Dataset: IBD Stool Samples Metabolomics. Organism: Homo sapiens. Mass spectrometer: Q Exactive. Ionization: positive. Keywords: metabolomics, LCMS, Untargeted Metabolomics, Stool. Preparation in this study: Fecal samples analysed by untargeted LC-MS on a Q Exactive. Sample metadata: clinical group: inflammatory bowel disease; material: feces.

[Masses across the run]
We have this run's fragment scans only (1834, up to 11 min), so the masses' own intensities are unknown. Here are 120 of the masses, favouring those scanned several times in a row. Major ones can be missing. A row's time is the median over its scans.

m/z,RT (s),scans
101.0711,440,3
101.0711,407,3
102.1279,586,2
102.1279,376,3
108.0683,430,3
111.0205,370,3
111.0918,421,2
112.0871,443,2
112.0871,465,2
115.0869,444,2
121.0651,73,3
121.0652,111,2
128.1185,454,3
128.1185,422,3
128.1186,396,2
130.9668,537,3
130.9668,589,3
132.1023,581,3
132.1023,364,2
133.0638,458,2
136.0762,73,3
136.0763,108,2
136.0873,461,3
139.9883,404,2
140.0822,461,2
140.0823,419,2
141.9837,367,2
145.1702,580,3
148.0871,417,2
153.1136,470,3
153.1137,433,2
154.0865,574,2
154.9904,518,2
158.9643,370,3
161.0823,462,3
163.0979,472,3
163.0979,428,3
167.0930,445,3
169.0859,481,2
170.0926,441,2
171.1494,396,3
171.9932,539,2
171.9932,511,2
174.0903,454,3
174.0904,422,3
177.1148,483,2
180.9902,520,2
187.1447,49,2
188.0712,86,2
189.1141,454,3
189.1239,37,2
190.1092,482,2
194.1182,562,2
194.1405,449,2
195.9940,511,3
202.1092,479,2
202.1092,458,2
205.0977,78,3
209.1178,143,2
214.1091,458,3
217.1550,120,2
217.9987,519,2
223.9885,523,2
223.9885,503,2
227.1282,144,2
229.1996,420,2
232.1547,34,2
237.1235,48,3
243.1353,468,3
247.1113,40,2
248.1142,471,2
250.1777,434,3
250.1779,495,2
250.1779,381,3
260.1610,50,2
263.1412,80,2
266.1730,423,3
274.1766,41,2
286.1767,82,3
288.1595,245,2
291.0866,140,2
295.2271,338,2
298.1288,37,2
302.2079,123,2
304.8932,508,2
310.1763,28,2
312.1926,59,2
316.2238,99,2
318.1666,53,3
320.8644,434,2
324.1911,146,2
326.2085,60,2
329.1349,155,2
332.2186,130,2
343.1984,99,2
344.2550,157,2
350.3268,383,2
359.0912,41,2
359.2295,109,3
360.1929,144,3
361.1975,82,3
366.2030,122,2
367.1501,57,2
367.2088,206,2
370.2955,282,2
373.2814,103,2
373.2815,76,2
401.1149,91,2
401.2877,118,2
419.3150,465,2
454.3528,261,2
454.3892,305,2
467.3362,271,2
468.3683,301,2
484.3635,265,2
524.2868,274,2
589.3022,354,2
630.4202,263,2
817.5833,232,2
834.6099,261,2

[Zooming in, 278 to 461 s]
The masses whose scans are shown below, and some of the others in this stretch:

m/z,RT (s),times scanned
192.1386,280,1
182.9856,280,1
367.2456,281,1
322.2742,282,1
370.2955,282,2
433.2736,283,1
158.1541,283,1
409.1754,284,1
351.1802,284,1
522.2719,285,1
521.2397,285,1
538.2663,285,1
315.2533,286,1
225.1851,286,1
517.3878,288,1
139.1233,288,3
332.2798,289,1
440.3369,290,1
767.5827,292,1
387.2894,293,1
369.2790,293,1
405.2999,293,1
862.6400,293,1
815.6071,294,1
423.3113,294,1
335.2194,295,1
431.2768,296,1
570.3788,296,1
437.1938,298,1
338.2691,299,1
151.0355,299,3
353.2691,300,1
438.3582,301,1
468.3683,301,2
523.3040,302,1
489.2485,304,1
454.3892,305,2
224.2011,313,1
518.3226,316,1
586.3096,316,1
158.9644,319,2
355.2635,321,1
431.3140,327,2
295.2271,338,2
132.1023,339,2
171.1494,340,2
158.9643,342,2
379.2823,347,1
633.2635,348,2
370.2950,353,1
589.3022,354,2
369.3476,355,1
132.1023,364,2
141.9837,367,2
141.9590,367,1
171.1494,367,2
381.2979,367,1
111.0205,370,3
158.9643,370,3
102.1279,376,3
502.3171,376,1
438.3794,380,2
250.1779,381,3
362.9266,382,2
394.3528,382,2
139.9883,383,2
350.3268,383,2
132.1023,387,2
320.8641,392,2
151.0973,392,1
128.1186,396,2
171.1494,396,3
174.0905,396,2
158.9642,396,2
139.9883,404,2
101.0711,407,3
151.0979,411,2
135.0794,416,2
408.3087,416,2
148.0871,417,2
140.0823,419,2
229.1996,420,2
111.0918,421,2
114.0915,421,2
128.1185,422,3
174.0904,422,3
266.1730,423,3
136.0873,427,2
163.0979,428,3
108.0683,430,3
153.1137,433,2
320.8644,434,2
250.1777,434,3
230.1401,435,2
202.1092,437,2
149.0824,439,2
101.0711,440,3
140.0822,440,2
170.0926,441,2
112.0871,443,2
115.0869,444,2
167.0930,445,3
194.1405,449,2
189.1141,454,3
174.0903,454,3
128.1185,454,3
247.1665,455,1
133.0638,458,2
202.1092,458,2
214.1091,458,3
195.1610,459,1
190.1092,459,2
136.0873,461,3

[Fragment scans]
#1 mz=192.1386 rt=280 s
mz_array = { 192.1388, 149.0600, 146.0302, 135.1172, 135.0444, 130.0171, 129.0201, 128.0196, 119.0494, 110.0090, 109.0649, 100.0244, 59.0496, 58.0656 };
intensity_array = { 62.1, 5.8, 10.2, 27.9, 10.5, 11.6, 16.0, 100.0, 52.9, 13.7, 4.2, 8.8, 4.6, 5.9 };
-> Ion formula probably C12H18NO+. Some main peaks are unassigned, so the spectrum may be mixed.

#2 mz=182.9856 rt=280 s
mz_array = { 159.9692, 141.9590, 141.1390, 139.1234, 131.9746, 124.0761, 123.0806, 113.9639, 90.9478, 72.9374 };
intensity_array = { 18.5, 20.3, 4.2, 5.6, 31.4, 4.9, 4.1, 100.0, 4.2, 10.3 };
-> Likely inorganic or metal-containing ion. Estimated probability 0.80.

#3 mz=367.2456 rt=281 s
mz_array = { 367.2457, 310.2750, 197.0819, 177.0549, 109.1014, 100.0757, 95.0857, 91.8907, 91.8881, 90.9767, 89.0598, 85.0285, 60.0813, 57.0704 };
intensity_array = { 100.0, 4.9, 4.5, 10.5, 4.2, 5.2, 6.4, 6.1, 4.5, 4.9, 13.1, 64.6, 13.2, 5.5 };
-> [M+Na]+ of C19H36O5; a weak lead is bempedoic acid, CC(C)(CCCCCC(O)CCCCCC(C)(C)C(=O)O)C(=O)O or something close to it. This scan alone may not settle the call. Estimated probability 0.59.
Assigned peaks: 367.2457 C19H36NaO5+ precursor; 109.1014 C8H13+; 95.0857 C7H11+; 85.0285 C4H5O2+; 57.0704 C4H9+

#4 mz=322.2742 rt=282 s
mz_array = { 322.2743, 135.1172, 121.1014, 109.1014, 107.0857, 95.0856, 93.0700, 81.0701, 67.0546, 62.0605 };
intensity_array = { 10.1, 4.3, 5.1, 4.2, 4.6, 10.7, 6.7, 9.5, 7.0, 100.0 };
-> A weak lead: NAE 18:3, C20H35NO2, [M+H]+. Estimated probability 0.98.
Assigned peaks: 322.2743 C20H36NO2+ precursor; 135.1172 C10H15+; 121.1014 C9H13+; 109.1014 C8H13+; 107.0857 C8H11+; 95.0856 C7H11+; 93.0700 C7H9+; 81.0701 C6H9+; 67.0546 C5H7+; 62.0605 C2H8NO+

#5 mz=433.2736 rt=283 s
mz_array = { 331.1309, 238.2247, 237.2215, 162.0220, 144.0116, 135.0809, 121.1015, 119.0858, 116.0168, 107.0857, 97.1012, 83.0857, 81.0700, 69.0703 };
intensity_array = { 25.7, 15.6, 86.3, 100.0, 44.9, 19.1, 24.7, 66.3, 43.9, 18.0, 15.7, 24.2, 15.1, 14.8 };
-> Ion formula probably C21H41N2O5S+. Estimated probability 0.69.
Assigned peaks: 237.2215 C16H29O+; 162.0220 C5H8NO3S+; 144.0116 C5H6NO2S+; 135.0809 C9H11O+; 121.1015 C9H13+; 119.0858 C9H11+; 116.0168 C4H6NOS+; 107.0857 C8H11+; 97.1012 C7H13+; 83.0857 C6H11+; 81.0700 C6H9+; 69.0703 C5H9+
Chance of each structure for C21H40N2O5S [M+H]+: CCCCCCCCCCCCCC(O)CC(=O)NC(CS)C(=O)NCC(=O)O (in silico) 0.18; other 0.82

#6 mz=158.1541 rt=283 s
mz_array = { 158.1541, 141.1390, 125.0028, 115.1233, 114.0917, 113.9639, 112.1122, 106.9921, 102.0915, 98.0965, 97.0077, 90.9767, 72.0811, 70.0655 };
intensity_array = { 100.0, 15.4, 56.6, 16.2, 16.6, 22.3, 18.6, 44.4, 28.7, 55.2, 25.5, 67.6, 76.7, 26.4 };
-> Ion C9H20NO+, likely [M+H]+ of C9H19NO; structure open.

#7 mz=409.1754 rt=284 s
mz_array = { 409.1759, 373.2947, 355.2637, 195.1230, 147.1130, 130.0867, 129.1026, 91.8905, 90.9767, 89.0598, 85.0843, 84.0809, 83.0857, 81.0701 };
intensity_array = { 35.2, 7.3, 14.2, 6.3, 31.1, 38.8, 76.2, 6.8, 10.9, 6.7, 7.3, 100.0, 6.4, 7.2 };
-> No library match. Candidate ion formulas, none certain: C23H25N2O5+, score 0.09. By mass alone: 147.1130 C6H15N2O2+, 130.0867 C6H12NO2+, 129.1026 C6H13N2O+, 89.0598 C4H9O2+, 84.0809 C5H10N+, 83.0857 C6H11+, 81.0701 C6H9+. Commonly read as 84.0809 (lysine or pipecolate immonium), though other structures fit.

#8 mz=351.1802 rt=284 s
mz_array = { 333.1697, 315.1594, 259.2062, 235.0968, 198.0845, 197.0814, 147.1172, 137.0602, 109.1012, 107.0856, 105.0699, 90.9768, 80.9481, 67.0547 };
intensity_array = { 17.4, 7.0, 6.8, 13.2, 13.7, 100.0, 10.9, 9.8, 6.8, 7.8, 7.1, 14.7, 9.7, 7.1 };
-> Ion formula probably C19H27O6+. Estimated probability 0.79.
Assigned peaks: 333.1697 C19H25O5+ (loss of H2O); 315.1594 C19H23O4+ (loss of 2 H2O); 235.0968 C13H15O4+; 197.0814 C10H13O4+; 147.1172 C11H15+; 137.0602 C8H9O2+; 109.1012 C8H13+; 107.0856 C8H11+; 105.0699 C8H9+; 67.0547 C5H7+

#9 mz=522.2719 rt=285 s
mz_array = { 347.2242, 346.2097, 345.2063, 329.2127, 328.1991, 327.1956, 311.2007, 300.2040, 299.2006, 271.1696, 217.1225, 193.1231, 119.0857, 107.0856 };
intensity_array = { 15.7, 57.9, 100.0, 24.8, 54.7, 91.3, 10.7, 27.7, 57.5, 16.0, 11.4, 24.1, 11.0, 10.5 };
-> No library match. No formula scored well. By mass alone: 119.0857 C9H11+, 107.0856 C8H11+.

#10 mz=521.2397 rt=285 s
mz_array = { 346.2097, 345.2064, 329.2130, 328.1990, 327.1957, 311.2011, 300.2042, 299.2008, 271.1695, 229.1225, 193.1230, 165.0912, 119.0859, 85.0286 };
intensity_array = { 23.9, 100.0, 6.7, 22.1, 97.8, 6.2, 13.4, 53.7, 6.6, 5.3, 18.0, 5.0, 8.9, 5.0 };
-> [M+H]+ of C27H36O10; a weak lead is CCCCCc1cc(O)c2c(c1)OC(C)(C)C1CCC(C(=O)OC3OC(C(=O)O)C(O)C(O)C3O)=CC21 or something close to it. Estimated probability 0.50.
Assigned peaks: 345.2064 C21H29O4+; 329.2130 C21H29O3+; 327.1957 C21H27O3+; 311.2011 C21H27O2+; 299.2008 C20H27O2+; 271.1695 C18H23O2+; 229.1225 C15H17O2+; 193.1230 C12H17O2+; 165.0912 C10H13O2+; 119.0859 C9H11+; 85.0286 C4H5O2+
Chance of each structure for C27H36O10 [M+H]+: CCCCCc1cc(O)c2c(c1)OC(C)(C)C1CCC(C(=O)OC3OC(C(=O)O)C(O)C(O)C3O)=CC21 0.42; CCCCCc1cc(OC2OC(C(=O)O)C(O)C(O)C2O)c2c(c1)OC(C)(C)C1CCC(C(=O)O)=CC21 0.05; other 0.53

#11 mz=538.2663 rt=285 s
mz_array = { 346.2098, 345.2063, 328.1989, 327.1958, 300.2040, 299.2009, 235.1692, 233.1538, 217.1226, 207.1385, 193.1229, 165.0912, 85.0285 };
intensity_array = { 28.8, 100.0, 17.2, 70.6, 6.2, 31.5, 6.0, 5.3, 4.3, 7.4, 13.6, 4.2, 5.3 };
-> Comes out with scan 10, and the two masses fit one molecule, C27H36O10, as [M+H]+ there and [M+NH4]+ here. The ion is then C27H40NO10+.
Assigned peaks: 345.2063 C21H29O4+; 327.1958 C21H27O3+; 299.2009 C20H27O2+; 235.1692 C15H23O2+; 233.1538 C15H21O2+; 217.1226 C14H17O2+; 207.1385 C13H19O2+; 193.1229 C12H17O2+; 165.0912 C10H13O2+; 85.0285 C4H5O2+
Chance of each structure for C27H36O10 [M+NH4]+: CCCCCc1cc(O)c2c(c1)OC(C)(C)C1CCC(C(=O)OC3OC(C(=O)O)C(O)C(O)C3O)=CC21 0.43; CCCCCc1cc(OC2OC(C(=O)O)C(O)C(O)C2O)c2c(c1)OC(C)(C)C1CCC(C(=O)O)=CC21 0.04; other 0.53

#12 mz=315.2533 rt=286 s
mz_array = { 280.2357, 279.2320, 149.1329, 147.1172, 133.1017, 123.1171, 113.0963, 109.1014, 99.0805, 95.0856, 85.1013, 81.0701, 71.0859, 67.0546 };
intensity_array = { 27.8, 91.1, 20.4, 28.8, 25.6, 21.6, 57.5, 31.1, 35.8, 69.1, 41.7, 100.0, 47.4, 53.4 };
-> Ion C18H35O4+, likely [M+H]+ of C18H34O4; structure open. Estimated probability 0.93. Likely class: Fatty Acyls.
Assigned peaks: 279.2320 C18H31O2+ (loss of 2 H2O); 149.1329 C11H17+; 147.1172 C11H15+; 133.1017 C10H13+; 123.1171 C9H15+; 113.0963 C7H13O+; 109.1014 C8H13+; 99.0805 C6H11O+; 95.0856 C7H11+; 85.1013 C6H13+; 81.0701 C6H9+; 71.0859 C5H11+; 67.0546 C5H7+

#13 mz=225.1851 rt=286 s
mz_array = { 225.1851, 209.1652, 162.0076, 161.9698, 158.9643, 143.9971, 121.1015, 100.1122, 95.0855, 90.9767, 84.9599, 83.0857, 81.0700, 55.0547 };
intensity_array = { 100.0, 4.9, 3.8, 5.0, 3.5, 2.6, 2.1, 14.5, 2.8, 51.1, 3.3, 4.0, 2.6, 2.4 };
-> Ion formula probably C14H25O2+.

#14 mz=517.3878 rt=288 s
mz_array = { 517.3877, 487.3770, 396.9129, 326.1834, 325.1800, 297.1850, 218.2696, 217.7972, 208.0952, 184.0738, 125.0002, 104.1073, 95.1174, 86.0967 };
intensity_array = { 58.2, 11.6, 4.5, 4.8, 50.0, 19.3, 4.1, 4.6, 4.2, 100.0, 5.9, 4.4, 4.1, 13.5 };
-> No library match. No formula scored well. Neutral losses: CH2O to 487.3770. By mass alone: 86.0967 C5H12N+.

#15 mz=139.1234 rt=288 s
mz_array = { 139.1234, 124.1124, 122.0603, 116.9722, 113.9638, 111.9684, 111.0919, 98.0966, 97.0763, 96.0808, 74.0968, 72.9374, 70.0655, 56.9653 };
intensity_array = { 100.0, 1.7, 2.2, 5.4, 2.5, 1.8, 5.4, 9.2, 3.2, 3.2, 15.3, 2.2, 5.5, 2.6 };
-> Ion formula probably C8H15N2+. This scan alone may not settle the call. Estimated probability 0.86.
Assigned peaks: 139.1234 C8H15N2+ precursor; 111.0919 C6H11N2+ (loss of C2H4); 98.0966 C6H12N+ (loss of C2H3N); 97.0763 C5H9N2+ (loss of C3H6); 96.0808 C6H10N+ (loss of C2H5N); 74.0968 C4H12N+ (loss of C4H3N); 70.0655 C4H8N+ (loss of C4H7N)

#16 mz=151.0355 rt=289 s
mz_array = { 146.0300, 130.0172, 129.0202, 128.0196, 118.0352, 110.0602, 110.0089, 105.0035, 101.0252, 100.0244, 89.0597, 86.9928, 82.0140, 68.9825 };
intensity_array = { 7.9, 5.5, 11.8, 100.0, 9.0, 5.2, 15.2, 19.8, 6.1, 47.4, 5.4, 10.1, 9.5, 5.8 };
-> Likely magnesium adduct ion: MgC5H7N2O2+. Estimated probability 0.79.

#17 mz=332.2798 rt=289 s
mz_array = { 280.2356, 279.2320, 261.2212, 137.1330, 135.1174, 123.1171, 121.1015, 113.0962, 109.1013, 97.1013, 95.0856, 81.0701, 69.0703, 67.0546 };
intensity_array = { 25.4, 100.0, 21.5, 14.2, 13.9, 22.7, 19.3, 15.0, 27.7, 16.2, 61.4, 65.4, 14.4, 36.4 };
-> Elutes with scan 12, and together they fit one molecule, C18H34O4, as [M+H]+ there and [M+NH4]+ here. That would make the ion C18H38NO4+.
Assigned peaks: 279.2320 C18H31O2+ (loss of 2 H2O + NH3); 261.2212 C18H29O+; 137.1330 C10H17+; 135.1174 C10H15+; 123.1171 C9H15+; 121.1015 C9H13+; 113.0962 C7H13O+; 109.1013 C8H13+; 97.1013 C7H13+; 95.0856 C7H11+; 81.0701 C6H9+; 69.0703 C5H9+; 67.0546 C5H7+

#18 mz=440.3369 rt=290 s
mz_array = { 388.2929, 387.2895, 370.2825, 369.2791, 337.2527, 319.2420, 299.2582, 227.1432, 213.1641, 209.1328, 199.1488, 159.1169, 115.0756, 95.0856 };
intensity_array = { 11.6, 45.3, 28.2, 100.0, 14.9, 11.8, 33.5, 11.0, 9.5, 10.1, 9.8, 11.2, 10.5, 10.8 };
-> Cholic Acid, Methyl Ester, COC(=O)CCC(C)C1CCC2C3C(O)CC4CC(O)CCC4(C)C3CC(O)C12C or a close isomer (C25H42O5, [M+NH4]+). Estimated probability 0.90.
Assigned peaks: 387.2895 C25H39O3+ (loss of 2 H2O + NH3); 369.2791 C25H37O2+; 337.2527 C24H33O+; 299.2582 C18H35O3+; 227.1432 C16H19O+; 213.1641 C16H21+; 209.1328 C16H17+; 199.1488 C15H19+; 159.1169 C12H15+; 115.0756 C6H11O2+; 95.0856 C7H11+
Chance of each structure for C25H42O5 [M+NH4]+: Cholic Acid, Methyl Ester, COC(=O)CCC(C)C1CCC2C3C(O)CC4CC(O)CCC4(C)C3CC(O)C12C 0.27; CC(CC(C)C1CCC2C3C(O)CC4CC(O)CCC4(C)C3CC(O)C12C)C(=O)O 0.06; COC(=O)CCC(C)C1CC(O)C2C3C(O)CC4CC(O)CCC4(C)C3CCC12C 0.03; other 0.64

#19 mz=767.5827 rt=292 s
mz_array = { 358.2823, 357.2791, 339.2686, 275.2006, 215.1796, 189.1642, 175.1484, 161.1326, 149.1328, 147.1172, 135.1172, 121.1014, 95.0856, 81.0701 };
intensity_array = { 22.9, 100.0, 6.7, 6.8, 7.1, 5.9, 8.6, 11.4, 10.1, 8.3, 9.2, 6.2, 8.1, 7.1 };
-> [M+H]+ of C48H78O7; a weak lead is CC(CCC(=O)OC1CCC2(C)C(CCC3C2CC(O)C2(C)C(C(C)CCC(=O)O)CCC32)C1)C1CCC2C3CCC4CC(O)CCC4(C)C3CC(O)C12C or something close to it. Estimated probability 0.51. Likely class: Steroids and steroid derivatives.
Assigned peaks: 357.2791 C24H37O2+; 339.2686 C24H35O+; 275.2006 C18H27O2+; 215.1796 C16H23+; 189.1642 C14H21+; 175.1484 C13H19+; 161.1326 C12H17+; 149.1328 C11H17+; 147.1172 C11H15+; 135.1172 C10H15+; 121.1014 C9H13+; 95.0856 C7H11+; 81.0701 C6H9+

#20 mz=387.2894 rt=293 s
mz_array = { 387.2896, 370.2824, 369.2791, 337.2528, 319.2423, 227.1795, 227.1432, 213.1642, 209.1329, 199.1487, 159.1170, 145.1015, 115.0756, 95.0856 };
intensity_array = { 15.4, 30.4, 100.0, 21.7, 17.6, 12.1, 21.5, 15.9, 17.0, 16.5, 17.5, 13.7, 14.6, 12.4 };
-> Comes out with scan 18, and the two masses fit one molecule, C25H42O5, as [M+NH4]+ there and [M+H-2H2O]+ here. That would make the ion C25H39O3+.
Assigned peaks: 387.2896 C25H39O3+ precursor; 369.2791 C25H37O2+ (loss of H2O); 337.2528 C24H33O+; 319.2423 C24H31+; 227.1795 C17H23+; 227.1432 C16H19O+; 213.1642 C16H21+; 209.1329 C16H17+; 199.1487 C15H19+; 159.1170 C12H15+; 145.1015 C11H13+; 115.0756 C6H11O2+; 95.0856 C7H11+

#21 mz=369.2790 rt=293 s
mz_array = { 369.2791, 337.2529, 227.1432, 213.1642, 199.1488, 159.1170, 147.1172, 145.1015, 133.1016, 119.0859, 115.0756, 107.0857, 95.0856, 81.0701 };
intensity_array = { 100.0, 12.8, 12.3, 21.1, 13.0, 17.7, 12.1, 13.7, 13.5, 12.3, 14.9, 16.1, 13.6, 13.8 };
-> Ion formula C25H37O2+; adduct and structure open. Estimated probability 1.00.
Assigned peaks: 369.2791 C25H37O2+ precursor; 337.2529 C24H33O+ (loss of CH4O); 227.1432 C16H19O+; 213.1642 C16H21+; 199.1488 C15H19+; 159.1170 C12H15+; 147.1172 C11H15+; 145.1015 C11H13+; 133.1016 C10H13+; 119.0859 C9H11+; 115.0756 C6H11O2+; 107.0857 C8H11+; 95.0856 C7H11+; 81.0701 C6H9+

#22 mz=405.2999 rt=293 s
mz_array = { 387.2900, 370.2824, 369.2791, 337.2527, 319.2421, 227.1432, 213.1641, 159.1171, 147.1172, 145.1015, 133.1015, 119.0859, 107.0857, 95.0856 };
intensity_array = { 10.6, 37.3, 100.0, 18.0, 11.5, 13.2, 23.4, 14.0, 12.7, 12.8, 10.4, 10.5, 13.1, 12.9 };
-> Elutes with scan 18, and together they fit one molecule, C25H42O5, as [M+NH4]+ there and [M+H-H2O]+ here. That would make the ion C25H41O4+.
Assigned peaks: 387.2900 C25H39O3+ (loss of H2O); 369.2791 C25H37O2+ (loss of 2 H2O); 337.2527 C24H33O+; 319.2421 C24H31+; 213.1641 C16H21+; 159.1171 C12H15+; 147.1172 C11H15+; 145.1015 C11H13+; 133.1015 C10H13+; 119.0859 C9H11+; 107.0857 C8H11+; 95.0856 C7H11+
Chance of each structure for C25H40O4 [M+H]+: COC(=O)CCC(C)C1CCC2C3C(=O)CC4CC(O)CCC4(C)C3CCC12C 0.24; COC(=O)CCC(C)C1CCC2C3CC(=O)C4CC(O)CCC4(C)C3CCC12C 0.08; other 0.68

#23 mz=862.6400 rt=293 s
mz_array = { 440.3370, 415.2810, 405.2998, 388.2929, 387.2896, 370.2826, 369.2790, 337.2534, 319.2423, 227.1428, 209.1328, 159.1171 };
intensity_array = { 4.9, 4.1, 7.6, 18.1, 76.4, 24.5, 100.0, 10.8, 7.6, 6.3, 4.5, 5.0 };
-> Appears at about the same time as scan 18, and the two masses fit one molecule, C25H42O5, as [M+NH4]+ there and [2M+NH4]+ here. [2M+NH4]+ of C25H42O5; probably Cholic Acid, Methyl Ester, COC(=O)CCC(C)C1CCC2C3C(O)CC4CC(O)CCC4(C)C3CC(O)C12C or a near isomer. Estimated probability 0.78. Likely class: Steroids and steroid derivatives. Another ion of the same compound would help confirm this.
Assigned peaks: 440.3370 C25H46NO5+; 405.2998 C25H41O4+; 387.2896 C25H39O3+; 369.2790 C25H37O2+; 337.2534 C24H33O+; 319.2423 C24H31+; 227.1428 C16H19O+; 209.1328 C16H17+; 159.1171 C12H15+

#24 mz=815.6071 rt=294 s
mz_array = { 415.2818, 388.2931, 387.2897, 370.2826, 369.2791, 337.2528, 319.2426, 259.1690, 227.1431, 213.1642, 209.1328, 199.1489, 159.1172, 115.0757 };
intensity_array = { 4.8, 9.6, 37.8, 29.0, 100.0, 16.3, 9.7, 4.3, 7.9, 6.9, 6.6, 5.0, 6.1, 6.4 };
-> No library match. No formula scored well. By mass alone: 159.1172 C12H15+, 115.0757 C6H11O2+.

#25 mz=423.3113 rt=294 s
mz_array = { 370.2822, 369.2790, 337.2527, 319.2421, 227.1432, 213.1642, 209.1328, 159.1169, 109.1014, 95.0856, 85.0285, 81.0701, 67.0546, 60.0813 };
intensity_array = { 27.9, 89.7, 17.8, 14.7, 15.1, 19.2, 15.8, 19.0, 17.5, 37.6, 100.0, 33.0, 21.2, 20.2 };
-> Elutes with scan 18, and together they fit one molecule, C25H42O5, as [M+NH4]+ there and [M+H]+ here. [M+H]+ of C25H42O5; probably Cholic Acid, Methyl Ester, COC(=O)CCC(C)C1CCC2C3C(O)CC4CC(O)CCC4(C)C3CC(O)C12C or a near isomer. Estimated probability 0.84. Likely class: Steroids and steroid derivatives.
Assigned peaks: 369.2790 C25H37O2+ (loss of 3 H2O); 337.2527 C24H33O+; 319.2421 C24H31+; 227.1432 C16H19O+; 213.1642 C16H21+; 209.1328 C16H17+; 159.1169 C12H15+; 109.1014 C8H13+; 95.0856 C7H11+; 85.0285 C4H5O2+; 81.0701 C6H9+; 67.0546 C5H7+
Chance of each structure for C25H42O5 [M+H]+: Cholic Acid, Methyl Ester, COC(=O)CCC(C)C1CCC2C3C(O)CC4CC(O)CCC4(C)C3CC(O)C12C 0.31; CC(CC(C)C1CCC2C3C(O)CC4CC(O)CCC4(C)C3CC(O)C12C)C(=O)O 0.14; 7-Methyl-cholic acid, CC(CCC(=O)O)C1CCC2C3C(CC(O)C12C)C1(C)CCC(O)CC1CC3(C)O 0.07; CC(CCC(=O)O)C1CCC2C1(C)C(O)CC1C3(C)CCC(O)CC3CC(O)C12C 0.05; COC(=O)CCC(C)C1CC(O)C2C3C(O)CC4CC(O)CCC4(C)C3CCC12C 0.03; other 0.40

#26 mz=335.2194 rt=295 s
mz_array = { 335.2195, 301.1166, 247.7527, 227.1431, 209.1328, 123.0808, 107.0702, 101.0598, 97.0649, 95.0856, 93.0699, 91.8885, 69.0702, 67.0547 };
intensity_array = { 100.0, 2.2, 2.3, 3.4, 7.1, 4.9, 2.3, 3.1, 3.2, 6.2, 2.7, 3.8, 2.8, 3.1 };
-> Ion formula probably C18H32NaO4+. This scan alone may not settle the call. Estimated probability 0.82.
Assigned peaks: 335.2195 C18H32NaO4+ precursor; 123.0808 C8H11O+; 107.0702 C4H11O3+; 101.0598 C5H9O2+; 97.0649 C6H9O+; 95.0856 C7H11+; 93.0699 C7H9+; 69.0702 C5H9+; 67.0547 C5H7+

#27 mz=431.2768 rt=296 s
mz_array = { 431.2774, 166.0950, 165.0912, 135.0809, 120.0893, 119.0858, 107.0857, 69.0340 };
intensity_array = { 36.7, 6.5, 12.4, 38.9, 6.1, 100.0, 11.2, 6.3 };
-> cholic acid, CC(CCC(=O)O)C1CCC2C3C(O)CC4CC(O)CCC4(C)C3CC(O)C12C or a close isomer (C24H40O5, [M+Na]+). Another ion of the same compound would help confirm this. Estimated probability 0.93.
Assigned peaks: 431.2774 C24H40NaO5+ precursor; 165.0912 C10H13O2+; 135.0809 C9H11O+; 119.0858 C9H11+; 107.0857 C8H11+; 69.0340 C4H5O+

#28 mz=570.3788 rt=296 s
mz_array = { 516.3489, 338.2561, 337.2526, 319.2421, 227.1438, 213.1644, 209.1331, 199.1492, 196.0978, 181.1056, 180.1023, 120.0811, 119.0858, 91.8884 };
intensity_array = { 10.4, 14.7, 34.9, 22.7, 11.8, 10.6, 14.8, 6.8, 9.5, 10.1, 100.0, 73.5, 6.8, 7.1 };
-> Ion C34H52NO6+, likely [M+H]+ of C34H51NO6; structure open. Estimated probability 0.96. Likely class: Steroids and steroid derivatives.
Assigned peaks: 516.3489 C34H46NO3+ (loss of 3 H2O); 337.2526 C24H33O+; 319.2421 C24H31+; 227.1438 C16H19O+; 213.1644 C16H21+; 209.1331 C16H17+; 199.1492 C15H19+; 196.0978 C10H14NO3+; 180.1023 C10H14NO2+; 120.0811 C8H10N+; 119.0858 C9H11+
Chance of each structure for C34H51NO6 [M+H]+: COC(=O)C(Cc1ccccc1)NC(=O)CCC(C)C1CCC2C3C(O)CC4CC(O)CCC4(C)C3CC(O)C12C 0.51; other 0.49

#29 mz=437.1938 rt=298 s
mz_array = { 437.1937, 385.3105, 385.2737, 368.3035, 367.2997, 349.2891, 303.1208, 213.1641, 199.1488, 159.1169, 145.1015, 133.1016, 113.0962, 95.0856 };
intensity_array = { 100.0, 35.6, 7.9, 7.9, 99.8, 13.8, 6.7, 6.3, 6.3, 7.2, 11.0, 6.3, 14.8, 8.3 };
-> Ion formula probably C24H30NaO6+. This scan alone may not settle the call. Some main peaks are unassigned, so the spectrum may be mixed.

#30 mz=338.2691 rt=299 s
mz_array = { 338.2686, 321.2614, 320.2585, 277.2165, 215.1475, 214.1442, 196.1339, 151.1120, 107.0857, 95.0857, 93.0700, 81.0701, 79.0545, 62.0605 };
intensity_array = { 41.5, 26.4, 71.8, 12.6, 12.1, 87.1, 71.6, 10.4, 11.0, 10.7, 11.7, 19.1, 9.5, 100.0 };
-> A weak lead: NAE 18:3;O, C20H35NO3, [M+H]+. Estimated probability 0.68.
Assigned peaks: 338.2686 C20H36NO3+ precursor; 320.2585 C20H34NO2+ (loss of H2O); 277.2165 C18H29O2+ (loss of C2H7NO); 214.1442 C11H20NO3+; 196.1339 C11H18NO2+; 151.1120 C10H15O+; 107.0857 C8H11+; 95.0857 C7H11+; 93.0700 C7H9+; 81.0701 C6H9+; 79.0545 C6H7+; 62.0605 C2H8NO+

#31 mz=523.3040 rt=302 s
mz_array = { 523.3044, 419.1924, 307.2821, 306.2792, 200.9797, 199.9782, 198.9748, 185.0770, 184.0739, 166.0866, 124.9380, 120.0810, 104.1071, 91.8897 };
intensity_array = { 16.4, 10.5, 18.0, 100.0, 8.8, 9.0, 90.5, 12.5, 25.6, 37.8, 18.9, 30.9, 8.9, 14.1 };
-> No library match. No formula scored well. By mass alone: 120.0810 C8H10N+, 104.1071 C5H14NO+. Commonly read as 120.0810 (phenylalanine immonium), though other structures fit.

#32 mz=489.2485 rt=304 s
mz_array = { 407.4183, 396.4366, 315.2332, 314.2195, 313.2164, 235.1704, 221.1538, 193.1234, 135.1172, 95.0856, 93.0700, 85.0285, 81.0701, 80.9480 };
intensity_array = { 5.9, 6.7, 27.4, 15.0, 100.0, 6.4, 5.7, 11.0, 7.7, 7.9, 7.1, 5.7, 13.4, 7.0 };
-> Ion formula probably C27H37O8+. Estimated probability 0.77.
Assigned peaks: 315.2332 C21H31O2+; 313.2164 C21H29O2+; 235.1704 C15H23O2+; 221.1538 C14H21O2+; 193.1234 C12H17O2+; 135.1172 C10H15+; 95.0856 C7H11+; 93.0700 C7H9+; 85.0285 C4H5O2+; 81.0701 C6H9+

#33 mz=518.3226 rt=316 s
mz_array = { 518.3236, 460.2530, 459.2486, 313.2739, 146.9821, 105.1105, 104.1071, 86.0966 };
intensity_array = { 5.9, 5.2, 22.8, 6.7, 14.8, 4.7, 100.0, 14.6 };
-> LPC 16:0, C24H50NO7P, [M+Na]+ (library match). Branching and the place of the chain on the backbone are not determined.
Assigned peaks: 518.3236 C24H50NNaO7P+ precursor; 459.2486 C21H41NaO7P+ (loss of C3H9N); 313.2739 C19H37O3+; 146.9821 C2H5NaO4P+; 104.1071 C5H14NO+; 86.0966 C5H12N+

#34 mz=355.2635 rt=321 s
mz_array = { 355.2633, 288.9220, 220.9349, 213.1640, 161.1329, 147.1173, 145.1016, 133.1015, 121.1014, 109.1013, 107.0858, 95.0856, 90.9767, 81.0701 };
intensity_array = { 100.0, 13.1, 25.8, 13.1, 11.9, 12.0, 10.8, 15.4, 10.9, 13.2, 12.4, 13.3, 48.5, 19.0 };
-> Ion C24H35O2+, likely [M+H-2H2O]+ of C24H38O4; structure open. Estimated probability 0.86. Likely class: Steroids and steroid derivatives.
Assigned peaks: 355.2633 C24H35O2+ precursor; 213.1640 C16H21+; 161.1329 C12H17+; 147.1173 C11H15+; 145.1016 C11H13+; 133.1015 C10H13+; 121.1014 C9H13+; 109.1013 C8H13+; 107.0858 C8H11+; 95.0856 C7H11+; 81.0701 C6H9+
Chance of each structure for C24H38O4 [M+H-2H2O]+: Apocholic acid, CC(CCC(=O)O)C1CCC2=C3CCC4CC(O)CCC4(C)C3CC(O)C21C 0.45; CC(CCC(=O)O)C1CCC2C3C(O)CC4=CCCCC4(C)C3CC(O)C12C 0.11; 3alpha,7beta-Dihydroxy-5beta-chol-22-en-24-oic Acid, CC(C=CC(=O)O)C1CCC2C3C(O)CC4CC(O)CCC4(C)C3CCC12C 0.07; other 0.37

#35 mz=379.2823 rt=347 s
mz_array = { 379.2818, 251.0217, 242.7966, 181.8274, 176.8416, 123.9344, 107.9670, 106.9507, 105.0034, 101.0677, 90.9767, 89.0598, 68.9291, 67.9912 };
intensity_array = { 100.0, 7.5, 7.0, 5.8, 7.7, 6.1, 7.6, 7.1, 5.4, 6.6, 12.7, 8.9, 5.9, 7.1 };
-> Ion formula probably C21H40NaO4+. Another ion of the same compound would help confirm this.

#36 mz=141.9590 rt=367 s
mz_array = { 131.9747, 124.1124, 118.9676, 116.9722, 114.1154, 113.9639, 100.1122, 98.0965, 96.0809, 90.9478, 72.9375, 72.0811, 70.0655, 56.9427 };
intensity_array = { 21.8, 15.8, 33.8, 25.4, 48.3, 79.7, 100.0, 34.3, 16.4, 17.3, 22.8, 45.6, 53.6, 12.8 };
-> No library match. No formula scored well. Neutral losses: CO to 113.9639.

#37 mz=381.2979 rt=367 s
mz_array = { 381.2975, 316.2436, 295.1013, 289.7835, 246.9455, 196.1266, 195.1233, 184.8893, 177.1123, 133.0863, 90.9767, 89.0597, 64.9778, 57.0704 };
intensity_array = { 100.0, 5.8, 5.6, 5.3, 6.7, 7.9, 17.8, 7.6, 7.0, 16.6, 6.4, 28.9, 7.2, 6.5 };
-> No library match. No formula scored well. By mass alone: 133.0863 C6H13O3+, 89.0597 C4H9O2+, 57.0704 C4H9+. Commonly read as 133.0863 (polyethylene glycol unit), 89.0597 (polyethylene glycol unit), though other structures fit.

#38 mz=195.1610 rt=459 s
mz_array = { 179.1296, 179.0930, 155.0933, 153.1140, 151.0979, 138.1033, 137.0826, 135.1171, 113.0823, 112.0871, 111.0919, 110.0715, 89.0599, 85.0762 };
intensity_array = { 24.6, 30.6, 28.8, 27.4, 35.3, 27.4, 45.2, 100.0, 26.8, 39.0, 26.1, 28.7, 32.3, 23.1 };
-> Ion formula probably C10H19N4+. Estimated probability 0.81.
Assigned peaks: 179.1296 C9H15N4+ (loss of CH4); 153.1140 C7H13N4+ (loss of C3H6); 151.0979 C7H11N4+ (loss of C3H8); 138.1033 C7H12N3+ (loss of C3H7N); 137.0826 C6H9N4+ (loss of C4H10); 113.0823 C4H9N4+ (loss of C6H10); 112.0871 C5H10N3+ (loss of C5H9N); 111.0919 C6H11N2+ (loss of C4H8N2); 110.0715 C5H8N3+ (loss of C5H11N); 85.0762 C4H9N2+

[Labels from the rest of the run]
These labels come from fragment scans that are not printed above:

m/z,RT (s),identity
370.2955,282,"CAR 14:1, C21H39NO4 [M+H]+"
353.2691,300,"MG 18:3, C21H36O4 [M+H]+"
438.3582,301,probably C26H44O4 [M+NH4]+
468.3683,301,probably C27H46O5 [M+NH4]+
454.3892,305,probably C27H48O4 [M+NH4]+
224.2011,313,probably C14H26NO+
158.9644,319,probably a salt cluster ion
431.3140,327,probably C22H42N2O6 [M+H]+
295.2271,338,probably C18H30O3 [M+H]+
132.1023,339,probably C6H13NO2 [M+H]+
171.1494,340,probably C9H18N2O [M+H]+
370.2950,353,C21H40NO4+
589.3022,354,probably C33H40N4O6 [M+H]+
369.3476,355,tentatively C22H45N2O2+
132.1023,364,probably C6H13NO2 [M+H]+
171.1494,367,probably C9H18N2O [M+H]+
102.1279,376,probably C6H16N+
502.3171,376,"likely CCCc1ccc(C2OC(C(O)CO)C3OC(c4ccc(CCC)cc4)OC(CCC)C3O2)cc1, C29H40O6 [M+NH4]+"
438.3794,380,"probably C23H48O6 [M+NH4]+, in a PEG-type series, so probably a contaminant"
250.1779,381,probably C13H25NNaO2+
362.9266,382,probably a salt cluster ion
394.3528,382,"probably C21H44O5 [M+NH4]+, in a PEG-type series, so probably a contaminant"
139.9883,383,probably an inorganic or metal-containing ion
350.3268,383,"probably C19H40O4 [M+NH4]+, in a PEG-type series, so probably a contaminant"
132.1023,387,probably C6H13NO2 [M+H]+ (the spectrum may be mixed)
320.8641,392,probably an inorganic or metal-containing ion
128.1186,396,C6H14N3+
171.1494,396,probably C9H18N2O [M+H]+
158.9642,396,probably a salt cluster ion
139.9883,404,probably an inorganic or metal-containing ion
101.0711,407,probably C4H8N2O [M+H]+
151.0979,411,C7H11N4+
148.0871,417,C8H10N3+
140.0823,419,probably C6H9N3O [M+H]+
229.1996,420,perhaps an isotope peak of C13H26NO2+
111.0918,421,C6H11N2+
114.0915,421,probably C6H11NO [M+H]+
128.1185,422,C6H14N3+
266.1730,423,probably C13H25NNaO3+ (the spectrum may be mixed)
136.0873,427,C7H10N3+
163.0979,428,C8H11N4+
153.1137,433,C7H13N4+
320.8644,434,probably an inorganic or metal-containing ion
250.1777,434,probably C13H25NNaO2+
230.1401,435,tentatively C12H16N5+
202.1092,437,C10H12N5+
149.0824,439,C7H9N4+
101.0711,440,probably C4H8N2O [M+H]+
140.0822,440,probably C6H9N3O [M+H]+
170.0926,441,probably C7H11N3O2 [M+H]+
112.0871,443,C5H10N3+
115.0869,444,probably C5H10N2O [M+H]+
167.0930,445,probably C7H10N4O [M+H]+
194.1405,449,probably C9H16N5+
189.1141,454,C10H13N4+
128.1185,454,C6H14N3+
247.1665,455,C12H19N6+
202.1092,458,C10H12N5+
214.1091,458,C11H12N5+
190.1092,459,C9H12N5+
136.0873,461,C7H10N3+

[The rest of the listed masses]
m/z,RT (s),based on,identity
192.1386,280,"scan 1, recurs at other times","tentatively C12H18NO+ (the spectrum may be mixed) (perhaps background, or a peak's tail)"
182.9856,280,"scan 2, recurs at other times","probably an inorganic or metal-containing ion (perhaps background, or a peak's tail)"
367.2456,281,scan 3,"tentatively bempedoic acid or an isomer, C19H36O5 [M+Na]+"
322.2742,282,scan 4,"tentatively NAE 18:3, C20H35NO2 [M+H]+"
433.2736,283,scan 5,tentatively C21H41N2O5S+
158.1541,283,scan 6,probably C9H19NO [M+H]+
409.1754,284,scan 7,unknown
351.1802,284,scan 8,tentatively C19H27O6+
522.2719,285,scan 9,unknown
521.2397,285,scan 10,"tentatively CCCCCc1cc(O)c2c(c1)OC(C)(C)C1CCC(C(=O)OC3OC(C(=O)O)C(O)C(O)C3O)=CC21 or an isomer, C27H36O10 [M+H]+"
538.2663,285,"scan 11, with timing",probably [M+NH4]+ of the molecule that gives 521.2397 (C27H36O10)
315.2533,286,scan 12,probably C18H34O4 [M+H]+
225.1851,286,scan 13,tentatively C14H25O2+
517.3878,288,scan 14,unknown
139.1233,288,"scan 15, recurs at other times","tentatively C8H15N2+ (perhaps background, or a peak's tail)"
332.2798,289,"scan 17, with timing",probably [M+NH4]+ of the molecule that gives 315.2533 (C18H34O4)
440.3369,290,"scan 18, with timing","probably [M+NH4]+ of the molecule that gives 423.3113 (likely Cholic Acid, Methyl Ester or an isomer)"
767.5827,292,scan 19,"tentatively CC(CCC(=O)OC1CCC2(C)C(CCC3C2CC(O)C2(C)C(C(C)CCC(=O)O)CCC32)C1)C1CCC2C3CCC4CC(O)CCC4(C)C3CC(O)C12C or an isomer, C48H78O7 [M+H]+"
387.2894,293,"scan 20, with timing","probably [M+H-2H2O]+ of the molecule that gives 423.3113 (likely Cholic Acid, Methyl Ester or an isomer)"
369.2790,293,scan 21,C25H37O2+
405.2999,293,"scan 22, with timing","probably [M+H-H2O]+ of the molecule that gives 423.3113 (likely Cholic Acid, Methyl Ester or an isomer)"
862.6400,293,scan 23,"likely Cholic Acid, Methyl Ester or an isomer, C25H42O5 [2M+NH4]+"
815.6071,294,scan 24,unknown
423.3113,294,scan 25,"likely Cholic Acid, Methyl Ester or an isomer, C25H42O5 [M+H]+"
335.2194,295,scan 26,tentatively C18H32NaO4+
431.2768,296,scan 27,"likely cholic acid or an isomer, C24H40O5 [M+Na]+"
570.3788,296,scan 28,probably C34H51NO6 [M+H]+
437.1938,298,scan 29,tentatively C24H30NaO6+ (the spectrum may be mixed)
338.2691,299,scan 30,"tentatively NAE 18:3;O, C20H35NO3 [M+H]+"
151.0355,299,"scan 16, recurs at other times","probably a magnesium adduct ion (perhaps background, or a peak's tail)"
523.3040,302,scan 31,unknown
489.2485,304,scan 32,tentatively C27H37O8+
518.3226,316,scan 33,"putatively LPC 16:0, C24H50NO7P [M+Na]+"
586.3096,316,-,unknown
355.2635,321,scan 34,probably C24H38O4 [M+H-2H2O]+
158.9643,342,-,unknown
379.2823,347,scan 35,tentatively C21H40NaO4+
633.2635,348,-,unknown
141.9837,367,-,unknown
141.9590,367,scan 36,unknown
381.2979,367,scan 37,unknown
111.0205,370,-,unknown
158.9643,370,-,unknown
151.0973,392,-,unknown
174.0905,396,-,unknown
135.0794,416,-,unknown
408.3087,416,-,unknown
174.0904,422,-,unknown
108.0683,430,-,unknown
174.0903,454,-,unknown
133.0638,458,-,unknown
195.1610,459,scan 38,tentatively C10H19N4+

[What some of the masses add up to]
- At 285 s, 2 masses probably come from one molecule, tentatively CCCCCc1cc(O)c2c(c1)OC(C)(C)C1CCC(C(=O)OC3OC(C(=O)O)C(O)C(O)C3O)=CC21 or an isomer (C27H36O10): 521.2397 [M+H]+ and 538.2663 [M+NH4]+.
- At 286 s, 2 masses probably come from one molecule, C18H34O4: 315.2533 [M+H]+ and 332.2798 [M+NH4]+.
- At 294 s, 4 masses probably come from one molecule, likely Cholic Acid, Methyl Ester or an isomer (C25H42O5): 423.3113 [M+H]+, 440.3369 [M+NH4]+, 405.2999 [M+H-H2O]+ and 387.2894 [M+H-2H2O]+.